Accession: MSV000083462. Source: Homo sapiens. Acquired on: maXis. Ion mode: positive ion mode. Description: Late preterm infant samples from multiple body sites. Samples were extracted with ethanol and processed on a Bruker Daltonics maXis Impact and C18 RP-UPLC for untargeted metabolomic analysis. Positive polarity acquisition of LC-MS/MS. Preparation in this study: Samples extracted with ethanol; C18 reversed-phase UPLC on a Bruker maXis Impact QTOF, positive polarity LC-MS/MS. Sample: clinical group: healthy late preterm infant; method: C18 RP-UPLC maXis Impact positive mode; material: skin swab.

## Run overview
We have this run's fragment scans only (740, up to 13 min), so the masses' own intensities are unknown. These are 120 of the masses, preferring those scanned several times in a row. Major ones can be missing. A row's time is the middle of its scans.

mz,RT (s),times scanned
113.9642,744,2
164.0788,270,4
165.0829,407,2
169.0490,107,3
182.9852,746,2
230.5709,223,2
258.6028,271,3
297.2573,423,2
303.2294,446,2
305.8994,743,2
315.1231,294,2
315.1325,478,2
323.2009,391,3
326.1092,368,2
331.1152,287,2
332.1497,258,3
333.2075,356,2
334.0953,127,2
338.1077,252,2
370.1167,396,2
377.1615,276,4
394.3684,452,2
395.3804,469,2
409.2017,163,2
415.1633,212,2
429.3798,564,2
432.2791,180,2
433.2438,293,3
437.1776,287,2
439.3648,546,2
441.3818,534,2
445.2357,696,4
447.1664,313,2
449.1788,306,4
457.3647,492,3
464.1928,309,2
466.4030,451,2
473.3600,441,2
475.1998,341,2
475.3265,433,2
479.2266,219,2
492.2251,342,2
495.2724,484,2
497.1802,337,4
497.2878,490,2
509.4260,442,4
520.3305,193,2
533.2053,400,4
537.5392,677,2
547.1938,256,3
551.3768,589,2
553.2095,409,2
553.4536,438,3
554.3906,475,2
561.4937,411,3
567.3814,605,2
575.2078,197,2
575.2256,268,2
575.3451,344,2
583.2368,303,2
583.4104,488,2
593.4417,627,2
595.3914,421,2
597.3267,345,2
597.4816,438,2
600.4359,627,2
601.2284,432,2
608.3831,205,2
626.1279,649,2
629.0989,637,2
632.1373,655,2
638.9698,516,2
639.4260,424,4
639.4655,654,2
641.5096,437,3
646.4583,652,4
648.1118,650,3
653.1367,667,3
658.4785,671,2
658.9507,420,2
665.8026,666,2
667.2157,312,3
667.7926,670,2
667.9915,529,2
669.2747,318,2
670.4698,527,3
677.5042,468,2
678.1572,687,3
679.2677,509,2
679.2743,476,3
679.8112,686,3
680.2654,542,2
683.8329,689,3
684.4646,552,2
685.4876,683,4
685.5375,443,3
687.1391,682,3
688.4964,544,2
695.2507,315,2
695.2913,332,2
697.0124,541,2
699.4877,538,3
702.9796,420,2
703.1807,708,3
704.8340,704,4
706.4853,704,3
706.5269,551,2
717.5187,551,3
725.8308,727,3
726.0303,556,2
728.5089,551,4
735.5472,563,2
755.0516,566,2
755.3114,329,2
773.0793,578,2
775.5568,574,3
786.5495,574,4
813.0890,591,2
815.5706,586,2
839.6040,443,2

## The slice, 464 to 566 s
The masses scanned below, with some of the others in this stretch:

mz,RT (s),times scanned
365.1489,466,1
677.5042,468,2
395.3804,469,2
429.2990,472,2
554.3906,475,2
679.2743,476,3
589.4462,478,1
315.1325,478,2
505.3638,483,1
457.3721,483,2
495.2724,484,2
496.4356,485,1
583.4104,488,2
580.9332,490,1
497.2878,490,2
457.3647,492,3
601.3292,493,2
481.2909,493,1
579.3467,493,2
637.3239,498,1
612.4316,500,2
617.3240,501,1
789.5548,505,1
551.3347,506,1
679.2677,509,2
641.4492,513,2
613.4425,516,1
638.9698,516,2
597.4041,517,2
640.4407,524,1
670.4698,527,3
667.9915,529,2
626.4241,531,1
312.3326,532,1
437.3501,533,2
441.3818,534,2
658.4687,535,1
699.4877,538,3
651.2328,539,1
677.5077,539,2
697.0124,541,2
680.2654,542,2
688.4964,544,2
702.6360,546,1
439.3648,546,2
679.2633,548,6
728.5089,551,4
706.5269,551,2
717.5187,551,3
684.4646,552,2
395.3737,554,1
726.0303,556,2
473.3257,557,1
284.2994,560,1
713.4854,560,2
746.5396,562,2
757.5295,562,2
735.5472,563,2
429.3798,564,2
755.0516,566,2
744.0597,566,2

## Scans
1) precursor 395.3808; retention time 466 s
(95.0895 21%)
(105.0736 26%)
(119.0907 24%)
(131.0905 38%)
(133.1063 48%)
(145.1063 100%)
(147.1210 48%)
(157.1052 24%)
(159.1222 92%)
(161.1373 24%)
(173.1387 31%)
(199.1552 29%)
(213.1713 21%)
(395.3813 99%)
Unassigned.

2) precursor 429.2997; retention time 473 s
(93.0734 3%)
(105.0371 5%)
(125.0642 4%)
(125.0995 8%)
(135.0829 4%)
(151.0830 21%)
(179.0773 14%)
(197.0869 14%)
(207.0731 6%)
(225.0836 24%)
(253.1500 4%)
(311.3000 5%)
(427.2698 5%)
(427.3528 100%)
Tentative composition C27H41O4+. This ion alone may not settle the call. Much of the strong signal is not assigned to this ion.

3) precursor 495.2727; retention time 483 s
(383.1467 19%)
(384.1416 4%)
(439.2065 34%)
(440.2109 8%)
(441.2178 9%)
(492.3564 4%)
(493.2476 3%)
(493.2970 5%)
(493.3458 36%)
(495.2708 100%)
Tentative composition C30H40O4P+. A better scan would help confirm this.

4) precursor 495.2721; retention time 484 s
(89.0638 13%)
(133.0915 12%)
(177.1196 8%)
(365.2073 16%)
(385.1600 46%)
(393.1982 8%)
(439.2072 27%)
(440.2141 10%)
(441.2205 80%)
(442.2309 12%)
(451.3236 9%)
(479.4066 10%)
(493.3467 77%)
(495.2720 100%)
Tentative composition C30H40O4P+. A better scan would help confirm this. (p = 0.76).
Peaks: 385.1600: C22H26O4P+; 439.2072: C26H32O4P+; 441.2205: C26H34O4P+; 495.2720: C30H40O4P+ (precursor)
Chance of each structure for C30H39O4P [M+H]+: tris(4-tert-butylphenyl) phosphate, CC(C)(C)c1ccc(OP(=O)(Oc2ccc(C(C)(C)C)cc2)Oc2ccc(C(C)(C)C)cc2)cc1, p=0.29; tris[4-(2-methylpropyl)phenyl] phosphate, CC(C)Cc1ccc(OP(=O)(Oc2ccc(CC(C)C)cc2)Oc2ccc(CC(C)C)cc2)cc1, p=0.09; something else, p=0.62

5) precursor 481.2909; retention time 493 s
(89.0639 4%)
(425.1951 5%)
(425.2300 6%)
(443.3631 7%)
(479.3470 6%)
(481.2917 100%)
Tentative composition C32H37N2O2+. A better scan would help confirm this.

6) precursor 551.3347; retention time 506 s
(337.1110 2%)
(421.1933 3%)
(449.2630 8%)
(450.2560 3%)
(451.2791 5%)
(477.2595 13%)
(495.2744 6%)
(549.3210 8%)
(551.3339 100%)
C33H44FN2O4+; most likely C33H43FN2O4 as [M+H]+. No structure assigned. (p = 0.73).
Peaks: 421.1933: C25H26FN2O3+; 477.2595: C29H34FN2O3+; 551.3339: C33H44FN2O4+ (precursor)
Chance of each structure for C33H43FN2O4 [M+H]+: Cc1nc2c(cc(C3CCC(C)(C)CC3)n2C)c(-c2cc(F)c3c(c2C)CCCO3)c1C(OC(C)(C)C)C(=O)O, p=0.43; something else, p=0.57

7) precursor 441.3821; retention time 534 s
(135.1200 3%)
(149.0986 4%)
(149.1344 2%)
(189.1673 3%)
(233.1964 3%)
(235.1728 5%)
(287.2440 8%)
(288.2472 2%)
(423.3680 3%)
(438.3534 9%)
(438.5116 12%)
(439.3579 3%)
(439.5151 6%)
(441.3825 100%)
Low-mass fragments fit 149.1344 C11H17+.

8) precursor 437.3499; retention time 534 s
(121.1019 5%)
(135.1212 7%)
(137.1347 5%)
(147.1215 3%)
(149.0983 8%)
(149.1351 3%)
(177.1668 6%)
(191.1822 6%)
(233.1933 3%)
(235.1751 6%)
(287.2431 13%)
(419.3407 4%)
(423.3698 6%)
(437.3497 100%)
Losses from the precursor: H2O to 419.3407. Low-mass fragments fit 121.1019 C9H13+.

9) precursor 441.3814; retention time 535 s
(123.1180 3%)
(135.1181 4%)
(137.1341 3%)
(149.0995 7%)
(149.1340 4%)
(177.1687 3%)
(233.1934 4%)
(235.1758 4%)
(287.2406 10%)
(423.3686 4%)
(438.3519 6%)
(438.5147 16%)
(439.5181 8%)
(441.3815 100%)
Losses from the precursor: H2O to 423.3686. Low-mass fragments fit 149.1340 C11H17+, 137.1341 C10H17+, 135.1181 C10H15+, 123.1180 C9H15+.

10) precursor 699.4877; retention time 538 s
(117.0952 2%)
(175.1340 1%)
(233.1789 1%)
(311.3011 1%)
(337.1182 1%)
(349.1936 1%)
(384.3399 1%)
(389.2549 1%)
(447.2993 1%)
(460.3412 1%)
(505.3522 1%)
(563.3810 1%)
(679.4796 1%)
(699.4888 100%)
Tentative composition C39H72O8P+. This ion alone may not settle the call.

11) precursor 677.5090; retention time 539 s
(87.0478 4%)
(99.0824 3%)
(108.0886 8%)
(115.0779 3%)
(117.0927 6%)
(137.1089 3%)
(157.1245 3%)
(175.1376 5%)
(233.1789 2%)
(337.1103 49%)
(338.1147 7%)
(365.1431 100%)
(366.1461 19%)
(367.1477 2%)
Tentative composition C37H70N2NaO7+. A better scan would help confirm this.

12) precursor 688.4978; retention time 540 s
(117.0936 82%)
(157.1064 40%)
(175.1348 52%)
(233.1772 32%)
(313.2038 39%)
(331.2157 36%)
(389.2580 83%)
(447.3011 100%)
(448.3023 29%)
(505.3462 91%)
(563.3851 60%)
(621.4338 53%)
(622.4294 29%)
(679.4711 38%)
Tentative composition C37H70NO10+. This ion alone may not settle the call. (p = 0.79).
Peaks: 175.1348: C9H19O3+; 233.1772: C12H25O4+; 389.2580: C20H37O7+; 447.3011: C23H43O8+; 563.3851: C29H55O10+; 621.4338: C36H61O8+; 622.4294: C35H60NO8+

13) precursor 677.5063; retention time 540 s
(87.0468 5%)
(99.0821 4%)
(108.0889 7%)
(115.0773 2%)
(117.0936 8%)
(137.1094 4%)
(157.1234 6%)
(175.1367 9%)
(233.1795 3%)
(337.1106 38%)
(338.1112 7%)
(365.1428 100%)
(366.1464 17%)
Tentative composition C37H70N2NaO7+. A better scan would help confirm this.

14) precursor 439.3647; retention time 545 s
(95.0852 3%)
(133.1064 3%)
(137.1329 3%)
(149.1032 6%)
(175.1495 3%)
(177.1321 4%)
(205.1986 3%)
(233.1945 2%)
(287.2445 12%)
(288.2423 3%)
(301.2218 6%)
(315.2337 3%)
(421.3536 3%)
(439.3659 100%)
Candidate ion formulas, none certain: C24H47N4O3+, score 0.23. Losses from the precursor: H2O to 421.3536.

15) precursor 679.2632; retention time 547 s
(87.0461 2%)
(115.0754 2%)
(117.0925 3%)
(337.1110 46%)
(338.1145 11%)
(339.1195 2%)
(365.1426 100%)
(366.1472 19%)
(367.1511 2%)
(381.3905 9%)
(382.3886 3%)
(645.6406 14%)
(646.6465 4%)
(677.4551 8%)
Candidate ion formulas, none certain: C37H40N2NaO9+, score 0.09.

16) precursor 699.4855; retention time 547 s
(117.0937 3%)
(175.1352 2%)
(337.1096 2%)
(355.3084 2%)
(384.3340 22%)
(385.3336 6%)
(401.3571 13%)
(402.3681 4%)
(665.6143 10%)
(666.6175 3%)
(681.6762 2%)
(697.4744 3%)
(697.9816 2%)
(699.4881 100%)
Tentative composition C38H69NO8P+. The selected precursor is its M+1 isotope peak.

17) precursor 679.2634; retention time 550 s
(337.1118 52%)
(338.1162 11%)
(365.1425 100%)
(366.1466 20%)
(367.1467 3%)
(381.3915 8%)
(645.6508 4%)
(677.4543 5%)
Candidate ion formulas, none certain: C33H43O15+, score 0.26.

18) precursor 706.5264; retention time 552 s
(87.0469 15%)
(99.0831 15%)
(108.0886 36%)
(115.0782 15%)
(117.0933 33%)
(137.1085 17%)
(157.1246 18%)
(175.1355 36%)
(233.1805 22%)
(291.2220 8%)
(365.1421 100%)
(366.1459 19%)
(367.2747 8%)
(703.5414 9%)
Tentative composition C41H73NO6P+. This ion alone may not settle the call.

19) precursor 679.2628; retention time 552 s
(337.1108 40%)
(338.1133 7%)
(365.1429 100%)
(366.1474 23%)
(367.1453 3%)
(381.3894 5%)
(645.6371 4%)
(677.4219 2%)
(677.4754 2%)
Candidate ion formulas, none certain: C33H43O15+, score 0.31.

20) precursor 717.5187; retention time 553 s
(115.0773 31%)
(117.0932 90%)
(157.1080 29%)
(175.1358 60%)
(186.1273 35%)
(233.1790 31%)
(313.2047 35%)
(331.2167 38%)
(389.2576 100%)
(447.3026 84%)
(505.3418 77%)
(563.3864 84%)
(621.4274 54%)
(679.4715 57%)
Low-mass fragments fit 115.0773 C6H11O2+.

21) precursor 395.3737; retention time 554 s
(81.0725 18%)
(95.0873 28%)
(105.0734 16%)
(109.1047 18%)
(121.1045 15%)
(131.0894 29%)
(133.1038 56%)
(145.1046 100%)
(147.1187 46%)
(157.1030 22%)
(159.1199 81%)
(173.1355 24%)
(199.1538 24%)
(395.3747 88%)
Low-mass fragments fit 95.0873 C7H11+.

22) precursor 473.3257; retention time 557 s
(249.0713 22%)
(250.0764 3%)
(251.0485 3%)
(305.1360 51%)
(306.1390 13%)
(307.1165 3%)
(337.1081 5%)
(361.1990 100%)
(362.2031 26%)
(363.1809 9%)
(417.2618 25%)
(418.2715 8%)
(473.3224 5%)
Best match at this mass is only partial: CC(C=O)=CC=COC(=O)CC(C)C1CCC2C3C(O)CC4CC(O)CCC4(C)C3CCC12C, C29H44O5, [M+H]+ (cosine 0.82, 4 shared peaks). Losses from the precursor: C4H8 to 417.2618.

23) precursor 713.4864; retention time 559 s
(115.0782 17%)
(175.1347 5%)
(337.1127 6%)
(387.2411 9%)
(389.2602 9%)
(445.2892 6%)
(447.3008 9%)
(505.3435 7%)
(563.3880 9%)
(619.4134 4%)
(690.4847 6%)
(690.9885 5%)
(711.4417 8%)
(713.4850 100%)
Not annotated.

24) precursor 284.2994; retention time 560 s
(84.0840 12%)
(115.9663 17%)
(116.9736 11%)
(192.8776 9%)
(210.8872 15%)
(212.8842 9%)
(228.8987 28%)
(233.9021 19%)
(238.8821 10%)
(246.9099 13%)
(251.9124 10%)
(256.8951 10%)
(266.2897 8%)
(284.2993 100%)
Reads as inorganic or metal-containing ion. (p = 0.80)

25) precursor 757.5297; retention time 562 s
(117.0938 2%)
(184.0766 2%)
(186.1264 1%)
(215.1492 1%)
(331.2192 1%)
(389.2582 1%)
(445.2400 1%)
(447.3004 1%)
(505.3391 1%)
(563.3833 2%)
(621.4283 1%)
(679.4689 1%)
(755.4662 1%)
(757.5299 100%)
Tentative composition C42H75N2NaO6P+. This ion alone may not settle the call. (p = 0.86).
Peaks: 184.0766: C12H10NO+; 445.2400: C19H39N2NaO6P+; 757.5299: C42H75N2NaO6P+ (precursor)

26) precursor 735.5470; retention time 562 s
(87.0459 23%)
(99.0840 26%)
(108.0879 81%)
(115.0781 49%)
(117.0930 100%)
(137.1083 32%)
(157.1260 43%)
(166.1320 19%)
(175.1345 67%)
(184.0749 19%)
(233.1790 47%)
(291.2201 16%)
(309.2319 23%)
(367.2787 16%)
Tentative composition C42H76N2O6P+. A better scan would help confirm this. (p = 0.84).
Peaks: 87.0459: C4H7O2+; 117.0930: C6H13O2+

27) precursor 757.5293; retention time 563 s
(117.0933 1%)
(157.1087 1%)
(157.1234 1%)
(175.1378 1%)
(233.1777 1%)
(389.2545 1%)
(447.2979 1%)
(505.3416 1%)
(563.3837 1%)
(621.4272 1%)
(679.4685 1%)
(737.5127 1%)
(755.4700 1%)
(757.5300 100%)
Tentative composition C42H75N2NaO6P+. This ion alone may not settle the call. (p = 0.86).
Peaks: 157.1234: C9H17O2+; 757.5300: C42H75N2NaO6P+ (precursor)

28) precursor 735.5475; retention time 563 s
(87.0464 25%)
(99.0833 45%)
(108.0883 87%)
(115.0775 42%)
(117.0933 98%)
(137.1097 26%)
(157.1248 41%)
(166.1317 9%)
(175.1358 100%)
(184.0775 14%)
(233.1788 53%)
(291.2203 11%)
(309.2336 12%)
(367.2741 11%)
Tentative composition C42H76N2O6P+. A better scan would help confirm this.

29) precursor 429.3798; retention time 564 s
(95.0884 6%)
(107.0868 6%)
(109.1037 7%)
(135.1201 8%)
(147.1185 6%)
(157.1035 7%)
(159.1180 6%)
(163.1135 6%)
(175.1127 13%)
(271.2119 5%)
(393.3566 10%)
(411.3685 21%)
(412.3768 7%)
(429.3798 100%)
Candidate ion formulas, none certain: C23H49N4O3+, score 0.08. Losses from the precursor: H2O to 411.3685, 2 H2O to 393.3566. Low-mass fragments fit 107.0868 C8H11+.

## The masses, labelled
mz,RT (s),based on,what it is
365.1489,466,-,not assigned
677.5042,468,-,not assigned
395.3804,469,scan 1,not assigned
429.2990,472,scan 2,tentatively C27H41O4+ (the spectrum may be mixed)
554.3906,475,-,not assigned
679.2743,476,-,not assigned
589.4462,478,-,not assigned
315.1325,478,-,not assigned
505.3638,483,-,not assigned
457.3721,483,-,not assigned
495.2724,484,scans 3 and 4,tentatively C30H40O4P+
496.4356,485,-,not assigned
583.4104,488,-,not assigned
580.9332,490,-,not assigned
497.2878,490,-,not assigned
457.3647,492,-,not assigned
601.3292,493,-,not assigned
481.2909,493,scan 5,tentatively C32H37N2O2+
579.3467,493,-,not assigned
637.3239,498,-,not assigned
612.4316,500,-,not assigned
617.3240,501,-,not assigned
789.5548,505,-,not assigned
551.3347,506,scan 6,probably C33H43FN2O4 [M+H]+
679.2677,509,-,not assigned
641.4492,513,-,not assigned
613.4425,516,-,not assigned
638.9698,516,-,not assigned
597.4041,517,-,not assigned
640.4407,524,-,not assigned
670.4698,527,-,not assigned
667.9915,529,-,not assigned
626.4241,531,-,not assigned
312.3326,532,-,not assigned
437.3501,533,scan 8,not assigned
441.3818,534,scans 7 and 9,not assigned
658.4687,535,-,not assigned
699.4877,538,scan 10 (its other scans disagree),tentatively C39H72O8P+
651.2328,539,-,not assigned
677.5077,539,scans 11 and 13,tentatively C37H70N2NaO7+
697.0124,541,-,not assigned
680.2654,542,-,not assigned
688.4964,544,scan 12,tentatively C37H70NO10+
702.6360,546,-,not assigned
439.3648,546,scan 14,not assigned
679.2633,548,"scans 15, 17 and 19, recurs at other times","not assigned (perhaps background, or a peak's tail)"
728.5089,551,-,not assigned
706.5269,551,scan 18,tentatively C41H73NO6P+
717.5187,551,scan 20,not assigned
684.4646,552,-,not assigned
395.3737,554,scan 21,not assigned
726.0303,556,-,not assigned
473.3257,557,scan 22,not assigned
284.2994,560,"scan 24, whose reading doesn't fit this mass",not assigned
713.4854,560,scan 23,not assigned
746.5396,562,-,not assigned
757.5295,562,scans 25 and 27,tentatively C42H75N2NaO6P+
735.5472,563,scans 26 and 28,tentatively C42H76N2O6P+
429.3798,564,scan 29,not assigned
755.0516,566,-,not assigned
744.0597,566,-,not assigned